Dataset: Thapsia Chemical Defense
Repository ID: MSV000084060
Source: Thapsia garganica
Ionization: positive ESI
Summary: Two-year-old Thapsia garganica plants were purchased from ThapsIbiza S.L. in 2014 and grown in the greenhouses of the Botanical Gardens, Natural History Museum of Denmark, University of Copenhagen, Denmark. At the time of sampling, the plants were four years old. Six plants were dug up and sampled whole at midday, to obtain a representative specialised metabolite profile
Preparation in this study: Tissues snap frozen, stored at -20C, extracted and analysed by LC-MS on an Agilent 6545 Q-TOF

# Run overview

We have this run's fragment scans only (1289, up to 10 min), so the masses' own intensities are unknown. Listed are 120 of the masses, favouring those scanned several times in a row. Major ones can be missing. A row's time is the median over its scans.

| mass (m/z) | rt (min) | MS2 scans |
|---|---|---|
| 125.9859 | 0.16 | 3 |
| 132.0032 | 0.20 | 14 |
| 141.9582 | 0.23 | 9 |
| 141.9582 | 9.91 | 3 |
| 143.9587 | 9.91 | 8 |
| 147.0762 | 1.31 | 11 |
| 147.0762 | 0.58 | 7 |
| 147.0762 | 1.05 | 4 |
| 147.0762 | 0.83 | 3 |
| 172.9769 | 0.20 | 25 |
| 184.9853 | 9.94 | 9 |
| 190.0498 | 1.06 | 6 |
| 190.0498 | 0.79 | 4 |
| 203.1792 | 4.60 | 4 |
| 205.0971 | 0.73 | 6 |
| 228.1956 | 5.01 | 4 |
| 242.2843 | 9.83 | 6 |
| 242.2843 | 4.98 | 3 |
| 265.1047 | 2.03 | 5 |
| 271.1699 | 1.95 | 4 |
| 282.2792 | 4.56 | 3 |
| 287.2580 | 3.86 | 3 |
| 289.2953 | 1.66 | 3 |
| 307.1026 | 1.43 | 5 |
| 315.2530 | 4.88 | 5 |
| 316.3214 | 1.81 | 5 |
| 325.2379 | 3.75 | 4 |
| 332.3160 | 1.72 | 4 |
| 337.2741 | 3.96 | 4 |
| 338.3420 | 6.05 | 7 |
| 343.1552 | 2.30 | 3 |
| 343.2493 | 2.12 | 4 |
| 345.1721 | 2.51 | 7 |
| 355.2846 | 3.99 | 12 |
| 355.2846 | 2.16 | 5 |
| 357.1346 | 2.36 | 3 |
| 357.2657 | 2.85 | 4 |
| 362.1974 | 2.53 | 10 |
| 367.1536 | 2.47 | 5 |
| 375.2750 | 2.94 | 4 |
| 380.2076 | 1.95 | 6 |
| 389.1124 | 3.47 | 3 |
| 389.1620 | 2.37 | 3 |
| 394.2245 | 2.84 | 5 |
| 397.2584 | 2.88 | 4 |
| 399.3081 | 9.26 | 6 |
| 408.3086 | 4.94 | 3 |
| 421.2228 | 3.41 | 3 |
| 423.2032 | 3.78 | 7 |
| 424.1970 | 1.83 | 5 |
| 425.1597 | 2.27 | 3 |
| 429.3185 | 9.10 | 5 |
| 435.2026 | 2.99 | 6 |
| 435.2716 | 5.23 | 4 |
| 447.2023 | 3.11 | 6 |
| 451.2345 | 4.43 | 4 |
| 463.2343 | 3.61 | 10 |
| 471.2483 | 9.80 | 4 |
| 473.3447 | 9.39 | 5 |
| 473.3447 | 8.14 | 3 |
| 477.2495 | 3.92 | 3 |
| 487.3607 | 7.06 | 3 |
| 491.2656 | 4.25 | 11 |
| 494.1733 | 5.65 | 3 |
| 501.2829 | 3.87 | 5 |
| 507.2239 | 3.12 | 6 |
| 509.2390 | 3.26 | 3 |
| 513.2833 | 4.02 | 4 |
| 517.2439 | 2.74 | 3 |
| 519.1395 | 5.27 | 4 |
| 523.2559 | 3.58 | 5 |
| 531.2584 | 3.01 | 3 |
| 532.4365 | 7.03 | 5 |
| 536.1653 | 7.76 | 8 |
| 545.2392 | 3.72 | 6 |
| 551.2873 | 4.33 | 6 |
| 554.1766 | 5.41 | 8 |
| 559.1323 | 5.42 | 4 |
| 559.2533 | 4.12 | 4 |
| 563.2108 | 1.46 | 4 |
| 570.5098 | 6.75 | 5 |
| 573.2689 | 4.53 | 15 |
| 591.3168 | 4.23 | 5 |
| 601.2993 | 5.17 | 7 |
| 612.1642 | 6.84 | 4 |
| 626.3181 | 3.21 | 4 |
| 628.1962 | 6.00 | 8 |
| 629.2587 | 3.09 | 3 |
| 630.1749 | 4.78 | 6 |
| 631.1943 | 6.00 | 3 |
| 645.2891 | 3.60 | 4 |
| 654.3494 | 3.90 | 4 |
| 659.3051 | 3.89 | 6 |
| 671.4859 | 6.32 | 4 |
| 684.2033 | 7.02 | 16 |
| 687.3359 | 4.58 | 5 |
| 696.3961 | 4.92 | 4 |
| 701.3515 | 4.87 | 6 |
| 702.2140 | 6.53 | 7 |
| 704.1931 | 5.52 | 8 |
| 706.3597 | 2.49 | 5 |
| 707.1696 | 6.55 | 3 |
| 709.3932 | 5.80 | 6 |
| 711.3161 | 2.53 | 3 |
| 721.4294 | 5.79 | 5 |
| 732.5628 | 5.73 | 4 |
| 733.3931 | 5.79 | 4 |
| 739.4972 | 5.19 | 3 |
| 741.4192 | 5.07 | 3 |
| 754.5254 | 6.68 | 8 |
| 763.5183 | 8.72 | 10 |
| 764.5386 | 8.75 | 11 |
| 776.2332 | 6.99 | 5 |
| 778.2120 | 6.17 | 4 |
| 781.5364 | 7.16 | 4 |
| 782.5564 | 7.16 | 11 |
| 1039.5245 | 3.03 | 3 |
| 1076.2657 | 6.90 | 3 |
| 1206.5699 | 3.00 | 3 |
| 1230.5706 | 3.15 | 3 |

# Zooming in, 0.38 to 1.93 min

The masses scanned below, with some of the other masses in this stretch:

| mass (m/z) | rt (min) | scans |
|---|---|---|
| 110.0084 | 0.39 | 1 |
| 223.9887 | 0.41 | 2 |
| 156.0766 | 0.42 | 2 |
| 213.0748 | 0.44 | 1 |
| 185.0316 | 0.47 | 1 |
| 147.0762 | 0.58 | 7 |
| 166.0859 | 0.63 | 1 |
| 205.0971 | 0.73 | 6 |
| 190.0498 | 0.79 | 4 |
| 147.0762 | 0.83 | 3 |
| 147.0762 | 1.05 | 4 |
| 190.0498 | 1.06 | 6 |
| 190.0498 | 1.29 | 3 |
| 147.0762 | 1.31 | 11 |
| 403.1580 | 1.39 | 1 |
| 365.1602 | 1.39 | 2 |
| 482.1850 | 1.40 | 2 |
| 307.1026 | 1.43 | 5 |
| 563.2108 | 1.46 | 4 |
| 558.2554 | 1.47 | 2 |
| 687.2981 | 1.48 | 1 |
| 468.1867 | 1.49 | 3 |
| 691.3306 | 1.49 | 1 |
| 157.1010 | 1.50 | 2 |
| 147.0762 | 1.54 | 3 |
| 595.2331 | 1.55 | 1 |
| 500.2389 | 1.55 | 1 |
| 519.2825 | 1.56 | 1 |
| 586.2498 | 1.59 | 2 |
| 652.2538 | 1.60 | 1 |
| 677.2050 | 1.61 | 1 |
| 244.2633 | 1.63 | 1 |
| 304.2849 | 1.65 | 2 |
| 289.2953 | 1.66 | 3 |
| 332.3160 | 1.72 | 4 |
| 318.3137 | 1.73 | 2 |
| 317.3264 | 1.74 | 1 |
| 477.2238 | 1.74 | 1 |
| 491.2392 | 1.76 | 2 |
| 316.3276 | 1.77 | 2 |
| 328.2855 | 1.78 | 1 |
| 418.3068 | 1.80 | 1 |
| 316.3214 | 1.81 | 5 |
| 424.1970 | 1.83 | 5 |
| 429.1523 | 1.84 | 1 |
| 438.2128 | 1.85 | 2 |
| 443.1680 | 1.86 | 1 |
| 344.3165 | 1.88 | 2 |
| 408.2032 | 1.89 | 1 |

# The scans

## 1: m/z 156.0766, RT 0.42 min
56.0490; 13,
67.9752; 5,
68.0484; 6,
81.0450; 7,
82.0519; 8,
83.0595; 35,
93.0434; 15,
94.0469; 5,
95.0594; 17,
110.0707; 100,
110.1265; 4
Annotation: Putatively histidine (C6H9N3O2, [M+H]+): c1[nH]cnc1CC(N)C(=O)O Isomers are not excluded.
Peak formulas, by exact mass: 56.0490 = C3H6N+ (C3H4N2O2 lost); 68.0484 = C4H6N+ (C2H4N2O2 lost); 81.0450 = C4H5N2+ (piece *Cc1c[nH]cn1); 83.0595 = C4H7N2+ (piece *Cc1c[nH]cn1); 93.0434 = C5H5N2+ (CH5NO2 lost); 95.0594 = C5H7N2+ (CH3NO2 lost); 110.0707 = C5H8N3+ histidine immonium

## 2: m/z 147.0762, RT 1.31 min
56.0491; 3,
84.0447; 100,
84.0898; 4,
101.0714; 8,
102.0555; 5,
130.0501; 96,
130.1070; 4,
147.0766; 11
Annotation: Best structure, with high confidence: Glutamine, NC(=O)CCC(N)C(=O)O (C5H10N2O3, [M+H]+). (p = 0.91). Class: Carboxylic acids and derivatives.
Ranked candidates for C5H10N2O3 [M+H]+: Glutamine, NC(=O)CCC(N)C(=O)O: 91%; none of these: 9%
Peak formulas, by exact mass: 84.0447 = C4H6NO+ (CH5NO2 lost); 101.0714 = C4H9N2O+ (CH2O2 lost); 102.0555 = C4H8NO2+ (CH3NO lost); 130.0501 = C5H8NO3+ (NH3 lost); 147.0766 = C5H11N2O3+ (precursor)

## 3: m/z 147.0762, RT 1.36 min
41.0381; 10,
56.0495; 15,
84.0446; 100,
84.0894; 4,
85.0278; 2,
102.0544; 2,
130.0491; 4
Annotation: Glutamine, C5H10N2O3, [M+H]+, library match (level 2). SMILES OC(=N)CCC(N)C(=O)O.
Peak formulas, by exact mass: 41.0381 = C3H5+ (C2H6N2O3 lost); 56.0495 = C3H6N+ (C2H5NO3 lost); 84.0446 = C4H6NO+ (CH5NO2 lost); 85.0278 = C4H5O2+ (CH6N2O lost); 130.0491 = C5H8NO3+ (NH3 lost)

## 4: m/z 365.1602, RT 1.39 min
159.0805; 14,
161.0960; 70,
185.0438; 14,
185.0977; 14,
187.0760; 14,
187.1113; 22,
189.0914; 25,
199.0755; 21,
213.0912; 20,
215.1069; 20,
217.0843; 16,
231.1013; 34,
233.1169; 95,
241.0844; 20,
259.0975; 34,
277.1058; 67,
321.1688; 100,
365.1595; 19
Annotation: C19H25O7+; most likely C19H24O7 as [M+H]+. No structure assigned. (p = 0.79).
Ranked candidates for C19H24O7 [M+H]+: C=C1C(=O)OC2CC34OC3CCC(=CC(OC(=O)C(C)C)C12)COC4O: 28%; none of these: 72%
Peak formulas, by exact mass: 159.0805 = C11H11O+; 161.0960 = C11H13O+; 185.0438 = C8H9O5+ (C11H16O2 lost); 187.1113 = C13H15O+ (C6H10O6 lost); 199.0755 = C13H11O2+ (C6H14O5 lost); 213.0912 = C14H13O2+ (C5H12O5 lost); 215.1069 = C14H15O2+ (C5H10O5 lost); 217.0843 = C13H13O3+ (C6H12O4 lost); 231.1013 = C14H15O3+ (C5H10O4 lost); 233.1169 = C14H17O3+ (C5H8O4 lost); 277.1058 = C15H17O5+ (C4H8O2 lost); 321.1688 = C18H25O5+ (CO2 lost); 365.1595 = C19H25O7+ (precursor)

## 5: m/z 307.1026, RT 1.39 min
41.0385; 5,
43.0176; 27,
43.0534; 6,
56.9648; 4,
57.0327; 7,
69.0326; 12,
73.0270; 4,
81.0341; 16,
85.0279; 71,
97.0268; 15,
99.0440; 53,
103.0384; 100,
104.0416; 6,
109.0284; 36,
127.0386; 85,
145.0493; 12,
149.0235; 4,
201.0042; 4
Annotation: Composition C12H19O9+; not identified further. (p = 1.00).
Peak formulas, by exact mass: 41.0385 = C3H5+; 43.0176 = C2H3O+; 43.0534 = C3H7+; 57.0327 = C3H5O+; 69.0326 = C4H5O+; 81.0341 = C5H5O+; 85.0279 = C4H5O2+; 99.0440 = C5H7O2+; 103.0384 = C4H7O3+; 109.0284 = C6H5O2+ (C6H14O7 lost); 127.0386 = C6H7O3+ (C6H12O6 lost); 145.0493 = C6H9O4+ (C6H10O5 lost)

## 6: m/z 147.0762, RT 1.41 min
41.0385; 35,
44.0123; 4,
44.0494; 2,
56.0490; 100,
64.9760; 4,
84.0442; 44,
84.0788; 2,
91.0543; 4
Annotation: Tentative: Glutamine (C5H10N2O3, [M+H]+), N=C(O)CCC(N)C(=O)O, or a close isomer.
Peak formulas, by exact mass: 41.0385 = C3H5+ (C2H6N2O3 lost); 44.0123 = CH2NO+ (C4H9NO2 lost); 56.0490 = C3H6N+ (C2H5NO3 lost); 84.0442 = C4H6NO+ (CH5NO2 lost)

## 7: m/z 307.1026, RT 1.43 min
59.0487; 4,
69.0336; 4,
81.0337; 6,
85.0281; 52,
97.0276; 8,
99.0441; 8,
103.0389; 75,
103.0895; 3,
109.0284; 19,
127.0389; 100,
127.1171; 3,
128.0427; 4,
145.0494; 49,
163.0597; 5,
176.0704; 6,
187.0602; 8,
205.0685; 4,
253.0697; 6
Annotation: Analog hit: Turanose | OCC1OC(OC2C(O)C(O)COC2(O)CO)C(O)C(O)C1O | [M+H-H2O]+ | delta -18.0106 | -H2O. That gives C12H19O9+. The link is tentative.
Peak formulas, by exact mass: 81.0337 = C5H5O+; 85.0281 = C4H5O2+; 97.0276 = C5H5O2+; 99.0441 = C5H7O2+; 103.0389 = C4H7O3+; 109.0284 = C6H5O2+ (C6H14O7 lost); 127.0389 = C6H7O3+ (C6H12O6 lost); 145.0494 = C6H9O4+ (C6H10O5 lost); 163.0597 = C6H11O5+ (C6H8O4 lost); 253.0697 = C12H13O6+ (3 H2O lost)

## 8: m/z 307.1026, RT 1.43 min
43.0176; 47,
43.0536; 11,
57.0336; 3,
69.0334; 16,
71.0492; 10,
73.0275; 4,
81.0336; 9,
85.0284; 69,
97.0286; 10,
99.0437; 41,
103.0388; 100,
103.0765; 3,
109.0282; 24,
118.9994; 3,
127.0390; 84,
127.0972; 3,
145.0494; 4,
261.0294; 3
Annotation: Composition C12H19O9+; not identified further. (p = 1.00).
Peak formulas, by exact mass: 43.0176 = C2H3O+; 43.0536 = C3H7+; 69.0334 = C4H5O+; 71.0492 = C4H7O+; 81.0336 = C5H5O+; 85.0284 = C4H5O2+; 97.0286 = C5H5O2+; 99.0437 = C5H7O2+; 103.0388 = C4H7O3+; 109.0282 = C6H5O2+ (C6H14O7 lost); 127.0390 = C6H7O3+ (C6H12O6 lost); 145.0494 = C6H9O4+ (C6H10O5 lost)

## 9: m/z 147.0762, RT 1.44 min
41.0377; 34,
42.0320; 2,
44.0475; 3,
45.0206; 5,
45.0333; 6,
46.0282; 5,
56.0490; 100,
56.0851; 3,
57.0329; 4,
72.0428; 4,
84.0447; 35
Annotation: Composition C5H11N2O3+; not identified further. (p = 1.00).
Peak formulas, by exact mass: 41.0377 = C3H5+ (C2H6N2O3 lost); 45.0333 = C2H5O+ (C3H6N2O2 lost); 46.0282 = CH4NO+ (C4H7NO2 lost); 56.0490 = C3H6N+ (C2H5NO3 lost); 84.0447 = C4H6NO+ (CH5NO2 lost)

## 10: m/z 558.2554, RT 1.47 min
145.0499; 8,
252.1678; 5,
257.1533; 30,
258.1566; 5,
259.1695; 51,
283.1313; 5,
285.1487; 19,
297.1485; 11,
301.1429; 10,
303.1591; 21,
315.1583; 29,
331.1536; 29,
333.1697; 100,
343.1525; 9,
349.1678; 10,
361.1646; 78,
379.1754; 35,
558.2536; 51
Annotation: C26H40NO12+; most likely C26H36O12 as [M+NH4]+. No structure assigned. (p = 0.92).
Peak formulas, by exact mass: 145.0499 = C6H9O4+; 257.1533 = C17H21O2+; 259.1695 = C17H23O2+; 283.1313 = C18H19O3+; 285.1487 = C18H21O3+; 297.1485 = C19H21O3+; 301.1429 = C18H21O4+; 303.1591 = C18H23O4+; 315.1583 = C19H23O4+; 331.1536 = C19H23O5+; 333.1697 = C19H25O5+; 361.1646 = C20H25O6+ (C6H15NO6 lost); 379.1754 = C20H27O7+ (C6H13NO5 lost); 558.2536 = C26H40NO12+ (precursor)

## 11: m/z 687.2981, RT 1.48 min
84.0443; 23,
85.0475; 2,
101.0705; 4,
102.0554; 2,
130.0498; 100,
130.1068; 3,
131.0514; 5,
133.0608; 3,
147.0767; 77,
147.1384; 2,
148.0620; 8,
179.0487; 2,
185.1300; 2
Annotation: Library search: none. No formula scored well. Low-mass fragments fit 130.0498 C5H8NO3+, 84.0443 C4H6NO+. Often a marker: 84.0443 (glutamate or glutamine fragment); isomers are possible.

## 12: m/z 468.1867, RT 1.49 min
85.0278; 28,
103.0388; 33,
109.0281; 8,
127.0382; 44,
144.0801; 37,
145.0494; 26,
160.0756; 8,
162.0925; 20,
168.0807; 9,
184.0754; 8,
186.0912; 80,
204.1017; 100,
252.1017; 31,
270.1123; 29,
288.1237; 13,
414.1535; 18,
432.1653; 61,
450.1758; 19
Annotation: Composition C22H30NO10+; not identified further. (p = 1.00).
Peak formulas, by exact mass: 85.0278 = C4H5O2+; 103.0388 = C4H7O3+; 109.0281 = C6H5O2+; 127.0382 = C6H7O3+; 144.0801 = C10H10N+; 145.0494 = C6H9O4+; 160.0756 = C10H10NO+; 168.0807 = C12H10N+; 184.0754 = C12H10NO+; 186.0912 = C12H12NO+; 204.1017 = C12H14NO2+; 252.1017 = C16H14NO2+; 270.1123 = C16H16NO3+ (C6H14O7 lost); 414.1535 = C22H24NO7+ (3 H2O lost); 432.1653 = C22H26NO8+ (2 H2O lost); 450.1758 = C22H28NO9+ (H2O lost)

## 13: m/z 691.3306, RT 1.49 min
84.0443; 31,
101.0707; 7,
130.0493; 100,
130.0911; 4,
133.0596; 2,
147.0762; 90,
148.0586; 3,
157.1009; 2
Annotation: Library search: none. No formula scored well. Low-mass fragments fit 130.0493 C5H8NO3+, 101.0707 C4H9N2O+, 84.0443 C4H6NO+. Often a marker: 84.0443 (glutamate or glutamine fragment); isomers are possible.

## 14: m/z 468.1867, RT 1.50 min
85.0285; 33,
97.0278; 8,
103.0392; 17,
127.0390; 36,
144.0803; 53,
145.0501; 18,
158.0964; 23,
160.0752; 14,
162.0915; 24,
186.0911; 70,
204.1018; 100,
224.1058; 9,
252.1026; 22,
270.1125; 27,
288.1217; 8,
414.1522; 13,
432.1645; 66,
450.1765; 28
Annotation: C22H30NO10+; most likely C22H29NO10 as [M+H]+. No structure assigned. (p = 0.98).
Ranked candidates for C22H29NO10 [M+H]+: CC(O)(CC(=O)O)CC(=O)OCC1OC(OCCc2c[nH]c3ccccc23)C(O)C(O)C1O (in silico): 11%; none of these: 89%
Peak formulas, by exact mass: 85.0285 = C4H5O2+; 97.0278 = C5H5O2+; 103.0392 = C4H7O3+; 127.0390 = C6H7O3+; 144.0803 = C10H10N+; 158.0964 = C11H12N+; 160.0752 = C10H10NO+; 162.0915 = C10H12NO+; 186.0911 = C12H12NO+; 204.1018 = C12H14NO2+; 224.1058 = C15H14NO+; 270.1125 = C16H16NO3+ (C6H14O7 lost); 288.1217 = C16H18NO4+ (C6H12O6 lost); 414.1522 = C22H24NO7+ (3 H2O lost); 432.1645 = C22H26NO8+ (2 H2O lost)

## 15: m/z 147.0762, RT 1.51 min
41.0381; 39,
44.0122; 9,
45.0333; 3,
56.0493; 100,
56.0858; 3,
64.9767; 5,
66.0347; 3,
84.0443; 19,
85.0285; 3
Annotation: Composition C5H11N2O3+; not identified further. (p = 1.00).
Peak formulas, by exact mass: 41.0381 = C3H5+ (C2H6N2O3 lost); 44.0122 = CH2NO+ (C4H9NO2 lost); 56.0493 = C3H6N+ (C2H5NO3 lost); 84.0443 = C4H6NO+ (CH5NO2 lost)

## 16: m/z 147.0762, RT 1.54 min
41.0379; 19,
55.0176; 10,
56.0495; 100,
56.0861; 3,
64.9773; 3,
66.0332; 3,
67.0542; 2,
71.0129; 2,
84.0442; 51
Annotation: Composition C5H11N2O3+; not identified further. (p = 1.00). Class: Carboxylic acids and derivatives.
Peak formulas, by exact mass: 41.0379 = C3H5+ (C2H6N2O3 lost); 55.0176 = C3H3O+ (C2H8N2O2 lost); 56.0495 = C3H6N+ (C2H5NO3 lost); 84.0442 = C4H6NO+ (CH5NO2 lost)

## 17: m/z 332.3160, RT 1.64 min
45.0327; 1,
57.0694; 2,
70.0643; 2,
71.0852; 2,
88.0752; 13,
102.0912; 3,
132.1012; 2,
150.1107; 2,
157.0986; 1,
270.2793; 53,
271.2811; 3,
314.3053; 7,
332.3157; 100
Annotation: C19H42NO3+; most likely C19H41NO3 as [M+H]+. No structure assigned. (p = 0.90).
Ranked candidates for C19H41NO3 [M+H]+: CCCCCCCCCCCCCN(CCO)CCOCCO (in silico): 20%; none of these: 80%
Peak formulas, by exact mass: 88.0752 = C4H10NO+; 102.0912 = C5H12NO+; 270.2793 = C17H36NO+ (C2H6O2 lost); 314.3053 = C19H40NO2+ (H2O lost); 332.3157 = C19H42NO3+ (precursor)

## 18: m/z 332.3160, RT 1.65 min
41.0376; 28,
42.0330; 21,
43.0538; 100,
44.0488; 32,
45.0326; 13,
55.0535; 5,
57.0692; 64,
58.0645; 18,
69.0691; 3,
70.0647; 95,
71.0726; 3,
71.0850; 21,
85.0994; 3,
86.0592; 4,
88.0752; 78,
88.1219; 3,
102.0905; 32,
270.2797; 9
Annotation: Composition C19H42NO3+; not identified further. (p = 1.00).
Peak formulas, by exact mass: 41.0376 = C3H5+; 42.0330 = C2H4N+; 43.0538 = C3H7+; 44.0488 = C2H6N+; 45.0326 = C2H5O+; 55.0535 = C4H7+; 57.0692 = C4H9+; 58.0645 = C3H8N+; 70.0647 = C4H8N+; 71.0850 = C5H11+; 88.0752 = C4H10NO+; 102.0905 = C5H12NO+

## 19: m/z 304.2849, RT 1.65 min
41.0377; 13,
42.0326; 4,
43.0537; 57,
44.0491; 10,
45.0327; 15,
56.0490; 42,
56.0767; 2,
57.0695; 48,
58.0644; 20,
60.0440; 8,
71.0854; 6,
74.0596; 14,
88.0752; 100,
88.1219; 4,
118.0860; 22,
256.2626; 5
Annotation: Composition C17H38NO3+; not identified further. (p = 0.98). Class: Organonitrogen compounds.
Ranked candidates: dodecyl-bis(2-hydroxyethyl)-(hydroxymethyl)azanium, CCCCCCCCCCCC[N+](CO)(CCO)CCO as [M]+: 18%; N,N-bis(2-hydroxyethyl)tridecan-1-amine oxide, CCCCCCCCCCCCC[N+]([O-])(CCO)CCO as [M+H]+: 5%; CCCCCCCCCCCCO[N+](C)(CCO)CCO as [M]+ (in silico): 4%; none of these: 73%
Peak formulas, by exact mass: 41.0377 = C3H5+; 43.0537 = C3H7+; 44.0491 = C2H6N+; 45.0327 = C2H5O+; 56.0490 = C3H6N+; 57.0695 = C4H9+; 58.0644 = C3H8N+; 60.0440 = C2H6NO+; 71.0854 = C5H11+; 74.0596 = C3H8NO+; 88.0752 = C4H10NO+; 118.0860 = C5H12NO2+ (C12H26O lost); 256.2626 = C16H34NO+ (CH4O2 lost)

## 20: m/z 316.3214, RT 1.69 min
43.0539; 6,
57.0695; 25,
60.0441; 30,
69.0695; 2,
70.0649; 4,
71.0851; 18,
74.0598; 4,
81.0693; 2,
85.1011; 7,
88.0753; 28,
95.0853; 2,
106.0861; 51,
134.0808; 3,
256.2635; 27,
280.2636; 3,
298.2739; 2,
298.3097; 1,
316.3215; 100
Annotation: C19H42NO2+; most likely C19H41NO2 as [M+H]+. No structure assigned. (p = 0.86).
Peak formulas, by exact mass: 43.0539 = C3H7+; 57.0695 = C4H9+; 60.0441 = C2H6NO+; 70.0649 = C4H8N+; 71.0851 = C5H11+; 74.0598 = C3H8NO+; 85.1011 = C6H13+; 88.0753 = C4H10NO+; 106.0861 = C4H12NO2+; 256.2635 = C16H34NO+ (C3H8O lost); 316.3215 = C19H42NO2+ (precursor)

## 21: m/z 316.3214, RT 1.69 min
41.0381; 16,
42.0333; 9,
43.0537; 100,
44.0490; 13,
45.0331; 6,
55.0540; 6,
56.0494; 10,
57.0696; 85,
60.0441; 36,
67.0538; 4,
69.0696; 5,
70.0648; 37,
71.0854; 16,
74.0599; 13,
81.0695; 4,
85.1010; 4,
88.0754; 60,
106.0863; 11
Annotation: C19H42NO2+; most likely C19H41NO2 as [M+H]+. No structure assigned. (p = 0.93).
Ranked candidates for C19H41NO2 [M+H]+: 2-[2-hydroxyethyl(pentadecyl)amino]ethanol, CCCCCCCCCCCCCCCN(CCO)CCO: 44%; 2-[2-hydroxyethyl(13-methyltetradecyl)amino]ethanol, CC(C)CCCCCCCCCCCCN(CCO)CCO: 4%; none of these: 52%
Peak formulas, by exact mass: 41.0381 = C3H5+; 42.0333 = C2H4N+; 43.0537 = C3H7+; 44.0490 = C2H6N+; 45.0331 = C2H5O+; 55.0540 = C4H7+; 56.0494 = C3H6N+; 57.0696 = C4H9+; 60.0441 = C2H6NO+; 67.0538 = C5H7+; 69.0696 = C5H9+; 70.0648 = C4H8N+; 71.0854 = C5H11+; 74.0599 = C3H8NO+; 88.0754 = C4H10NO+; 106.0863 = C4H12NO2+

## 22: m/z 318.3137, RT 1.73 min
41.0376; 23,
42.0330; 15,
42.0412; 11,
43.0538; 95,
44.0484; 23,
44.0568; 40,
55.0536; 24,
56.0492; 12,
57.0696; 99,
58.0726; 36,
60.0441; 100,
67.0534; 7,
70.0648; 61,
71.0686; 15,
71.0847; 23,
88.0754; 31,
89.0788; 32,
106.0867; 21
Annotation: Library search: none. No formula scored well. Low-mass fragments fit 106.0867 C4H12NO2+, 88.0754 C4H10NO+, 71.0847 C5H11+, 70.0648 C4H8N+, 67.0534 C5H7+, 60.0441 C2H6NO+, 57.0696 C4H9+, 56.0492 C3H6N+, 55.0536 C4H7+, 43.0538 C3H7+, 42.0330 C2H4N+, 41.0376 C3H5+. Often a marker: 70.0648 (proline immonium); isomers are possible.

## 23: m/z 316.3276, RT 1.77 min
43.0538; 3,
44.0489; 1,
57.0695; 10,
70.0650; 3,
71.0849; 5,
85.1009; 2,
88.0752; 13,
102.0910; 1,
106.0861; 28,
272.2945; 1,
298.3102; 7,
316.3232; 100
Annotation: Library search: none. No formula scored well. Low-mass fragments fit 106.0861 C4H12NO2+, 88.0752 C4H10NO+, 85.1009 C6H13+, 71.0849 C5H11+, 70.0650 C4H8N+, 57.0695 C4H9+, 43.0538 C3H7+.

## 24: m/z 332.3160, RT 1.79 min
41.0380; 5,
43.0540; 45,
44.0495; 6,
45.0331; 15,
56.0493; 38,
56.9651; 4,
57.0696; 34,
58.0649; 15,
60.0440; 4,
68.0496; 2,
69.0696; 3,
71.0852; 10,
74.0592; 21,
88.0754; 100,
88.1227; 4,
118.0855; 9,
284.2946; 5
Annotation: C19H42NO3+; most likely C19H41NO3 as [M+H]+. No structure assigned. (p = 0.86).
Ranked candidates for C19H41NO3 [M+H]+: CCCCCCCCCCCCCCC[N+]([O-])(CCO)CCO (in silico): 16%; none of these: 84%
Peak formulas, by exact mass: 41.0380 = C3H5+; 43.0540 = C3H7+; 44.0495 = C2H6N+; 45.0331 = C2H5O+; 56.0493 = C3H6N+; 57.0696 = C4H9+; 58.0649 = C3H8N+; 71.0852 = C5H11+; 74.0592 = C3H8NO+; 88.0754 = C4H10NO+; 118.0855 = C5H12NO2+; 284.2946 = C18H38NO+ (CH4O2 lost)

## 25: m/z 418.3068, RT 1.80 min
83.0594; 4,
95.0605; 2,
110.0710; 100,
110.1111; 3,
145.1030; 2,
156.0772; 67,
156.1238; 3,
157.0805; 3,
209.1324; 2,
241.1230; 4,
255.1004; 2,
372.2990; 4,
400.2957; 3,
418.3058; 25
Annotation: C24H40N3O3+; most likely C24H39N3O3 as [M+H]+. No structure assigned. (p = 0.96).
Peak formulas, by exact mass: 110.0710 = C5H8N3+; 372.2990 = C23H38N3O+ (CH2O2 lost); 418.3058 = C24H40N3O3+ (precursor)

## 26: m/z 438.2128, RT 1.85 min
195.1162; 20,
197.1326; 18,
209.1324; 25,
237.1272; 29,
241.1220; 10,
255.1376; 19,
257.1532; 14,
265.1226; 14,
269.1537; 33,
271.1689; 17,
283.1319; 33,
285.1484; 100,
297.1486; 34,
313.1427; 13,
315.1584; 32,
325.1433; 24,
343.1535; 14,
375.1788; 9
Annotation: C22H32NO8+; most likely C22H28O8 as [M+NH4]+. No structure assigned. (p = 0.98).
Peak formulas, by exact mass: 195.1162 = C15H15+; 197.1326 = C15H17+; 209.1324 = C16H17+; 237.1272 = C17H17O+; 241.1220 = C16H17O2+ (C6H15NO6 lost); 255.1376 = C17H19O2+ (C5H13NO6 lost); 257.1532 = C17H21O2+ (C5H11NO6 lost); 269.1537 = C18H21O2+ (C4H11NO6 lost); 271.1689 = C18H23O2+ (C4H9NO6 lost); 285.1484 = C18H21O3+ (C4H11NO5 lost); 297.1486 = C19H21O3+; 313.1427 = C19H21O4+; 315.1584 = C19H23O4+ (C3H9NO4 lost); 325.1433 = C20H21O4+; 343.1535 = C20H23O5+; 375.1788 = C21H27O6+ (CH5NO2 lost)

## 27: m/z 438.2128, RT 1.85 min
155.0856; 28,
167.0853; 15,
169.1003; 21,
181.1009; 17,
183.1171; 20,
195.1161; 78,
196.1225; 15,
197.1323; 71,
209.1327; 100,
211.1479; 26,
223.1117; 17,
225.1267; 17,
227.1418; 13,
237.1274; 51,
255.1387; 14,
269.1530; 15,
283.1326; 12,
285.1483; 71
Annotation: C22H32NO8+; most likely C22H28O8 as [M+NH4]+. No structure assigned. (p = 0.94).
Peak formulas, by exact mass: 155.0856 = C12H11+; 167.0853 = C13H11+; 169.1003 = C13H13+; 181.1009 = C14H13+; 183.1171 = C14H15+; 195.1161 = C15H15+; 197.1323 = C15H17+; 209.1327 = C16H17+; 211.1479 = C16H19+; 223.1117 = C16H15O+; 225.1267 = C16H17O+; 227.1418 = C16H19O+; 237.1274 = C17H17O+; 269.1530 = C18H21O2+ (C4H11NO6 lost); 285.1483 = C18H21O3+ (C4H11NO5 lost)

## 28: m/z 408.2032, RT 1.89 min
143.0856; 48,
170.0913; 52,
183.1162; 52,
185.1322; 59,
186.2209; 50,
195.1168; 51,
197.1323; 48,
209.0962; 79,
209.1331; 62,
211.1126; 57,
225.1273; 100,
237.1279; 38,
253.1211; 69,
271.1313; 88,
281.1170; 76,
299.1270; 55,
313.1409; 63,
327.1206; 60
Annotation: C21H30NO7+; most likely C21H26O7 as [M+NH4]+. No structure assigned. (p = 0.97).
Peak formulas, by exact mass: 143.0856 = C11H11+; 183.1162 = C14H15+; 185.1322 = C14H17+; 195.1168 = C15H15+; 197.1323 = C15H17+; 209.0962 = C15H13O+; 225.1273 = C16H17O+ (C5H13NO6 lost); 271.1313 = C17H19O3+ (C4H11NO4 lost); 281.1170 = C18H17O3+; 299.1270 = C18H19O4+; 313.1409 = C19H21O4+; 327.1206 = C19H19O5+

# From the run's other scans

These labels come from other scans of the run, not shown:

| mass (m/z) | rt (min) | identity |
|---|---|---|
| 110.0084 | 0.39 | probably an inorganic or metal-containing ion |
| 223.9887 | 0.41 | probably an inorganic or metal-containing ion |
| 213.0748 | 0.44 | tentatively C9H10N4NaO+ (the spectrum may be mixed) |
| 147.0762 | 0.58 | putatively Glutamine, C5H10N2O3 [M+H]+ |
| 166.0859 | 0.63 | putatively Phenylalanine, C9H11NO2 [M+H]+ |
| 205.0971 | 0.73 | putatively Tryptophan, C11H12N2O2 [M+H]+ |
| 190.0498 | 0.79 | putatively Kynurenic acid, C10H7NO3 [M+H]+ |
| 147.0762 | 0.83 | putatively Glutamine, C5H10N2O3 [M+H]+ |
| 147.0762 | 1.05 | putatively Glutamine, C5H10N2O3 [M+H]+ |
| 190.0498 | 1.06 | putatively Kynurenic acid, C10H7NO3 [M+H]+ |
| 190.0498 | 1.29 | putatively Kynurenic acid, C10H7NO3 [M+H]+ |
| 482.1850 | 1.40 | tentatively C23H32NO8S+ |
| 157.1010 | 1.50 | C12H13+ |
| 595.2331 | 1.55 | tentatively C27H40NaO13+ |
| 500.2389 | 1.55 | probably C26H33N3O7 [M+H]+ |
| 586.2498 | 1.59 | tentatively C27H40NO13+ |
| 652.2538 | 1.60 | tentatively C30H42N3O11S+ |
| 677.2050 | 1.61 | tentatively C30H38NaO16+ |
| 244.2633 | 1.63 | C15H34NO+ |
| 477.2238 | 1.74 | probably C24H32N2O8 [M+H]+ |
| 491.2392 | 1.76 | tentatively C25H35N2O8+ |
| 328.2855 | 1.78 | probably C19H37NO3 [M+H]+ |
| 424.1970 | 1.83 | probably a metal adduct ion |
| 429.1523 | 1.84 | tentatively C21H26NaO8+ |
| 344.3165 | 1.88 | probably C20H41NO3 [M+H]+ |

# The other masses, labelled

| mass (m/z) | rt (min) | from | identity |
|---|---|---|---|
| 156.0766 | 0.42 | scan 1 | putatively histidine, C6H9N3O2 [M+H]+ |
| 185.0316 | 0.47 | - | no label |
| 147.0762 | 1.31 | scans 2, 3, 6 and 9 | Glutamine, C5H10N2O3 [M+H]+ |
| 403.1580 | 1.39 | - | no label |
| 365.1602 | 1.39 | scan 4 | probably C19H24O7 [M+H]+ |
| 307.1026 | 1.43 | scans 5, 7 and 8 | C12H19O9+ |
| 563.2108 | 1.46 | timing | probably [M+Na]+ of the molecule that gives 558.2554 (C26H36O12) |
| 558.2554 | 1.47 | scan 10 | probably C26H36O12 [M+NH4]+ |
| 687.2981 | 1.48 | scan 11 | no label |
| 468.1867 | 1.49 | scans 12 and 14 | probably C22H29NO10 [M+H]+ |
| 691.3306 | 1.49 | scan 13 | no label |
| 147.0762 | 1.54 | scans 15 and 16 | C5H11N2O3+ |
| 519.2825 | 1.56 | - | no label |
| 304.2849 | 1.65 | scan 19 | C17H38NO3+ |
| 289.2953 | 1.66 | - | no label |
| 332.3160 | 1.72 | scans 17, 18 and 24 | probably C19H41NO3 [M+H]+ |
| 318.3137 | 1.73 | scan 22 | no label |
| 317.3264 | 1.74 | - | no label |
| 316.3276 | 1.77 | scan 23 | no label |
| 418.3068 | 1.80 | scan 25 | probably C24H39N3O3 [M+H]+ |
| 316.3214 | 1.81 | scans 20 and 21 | probably C19H41NO2 [M+H]+ |
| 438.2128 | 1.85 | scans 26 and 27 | probably C22H28O8 [M+NH4]+ |
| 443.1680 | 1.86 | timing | probably [M+Na]+ of the molecule that gives 438.2128 (C22H28O8) |
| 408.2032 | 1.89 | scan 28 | probably C21H26O7 [M+NH4]+ |

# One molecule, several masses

- At 1.47 min, 2 masses probably come from one molecule, C26H36O12: 558.2554 [M+NH4]+ and 563.2108 [M+Na]+.
- At 1.85 min, 2 masses probably come from one molecule, C22H28O8: 438.2128 [M+NH4]+ and 443.1680 [M+Na]+.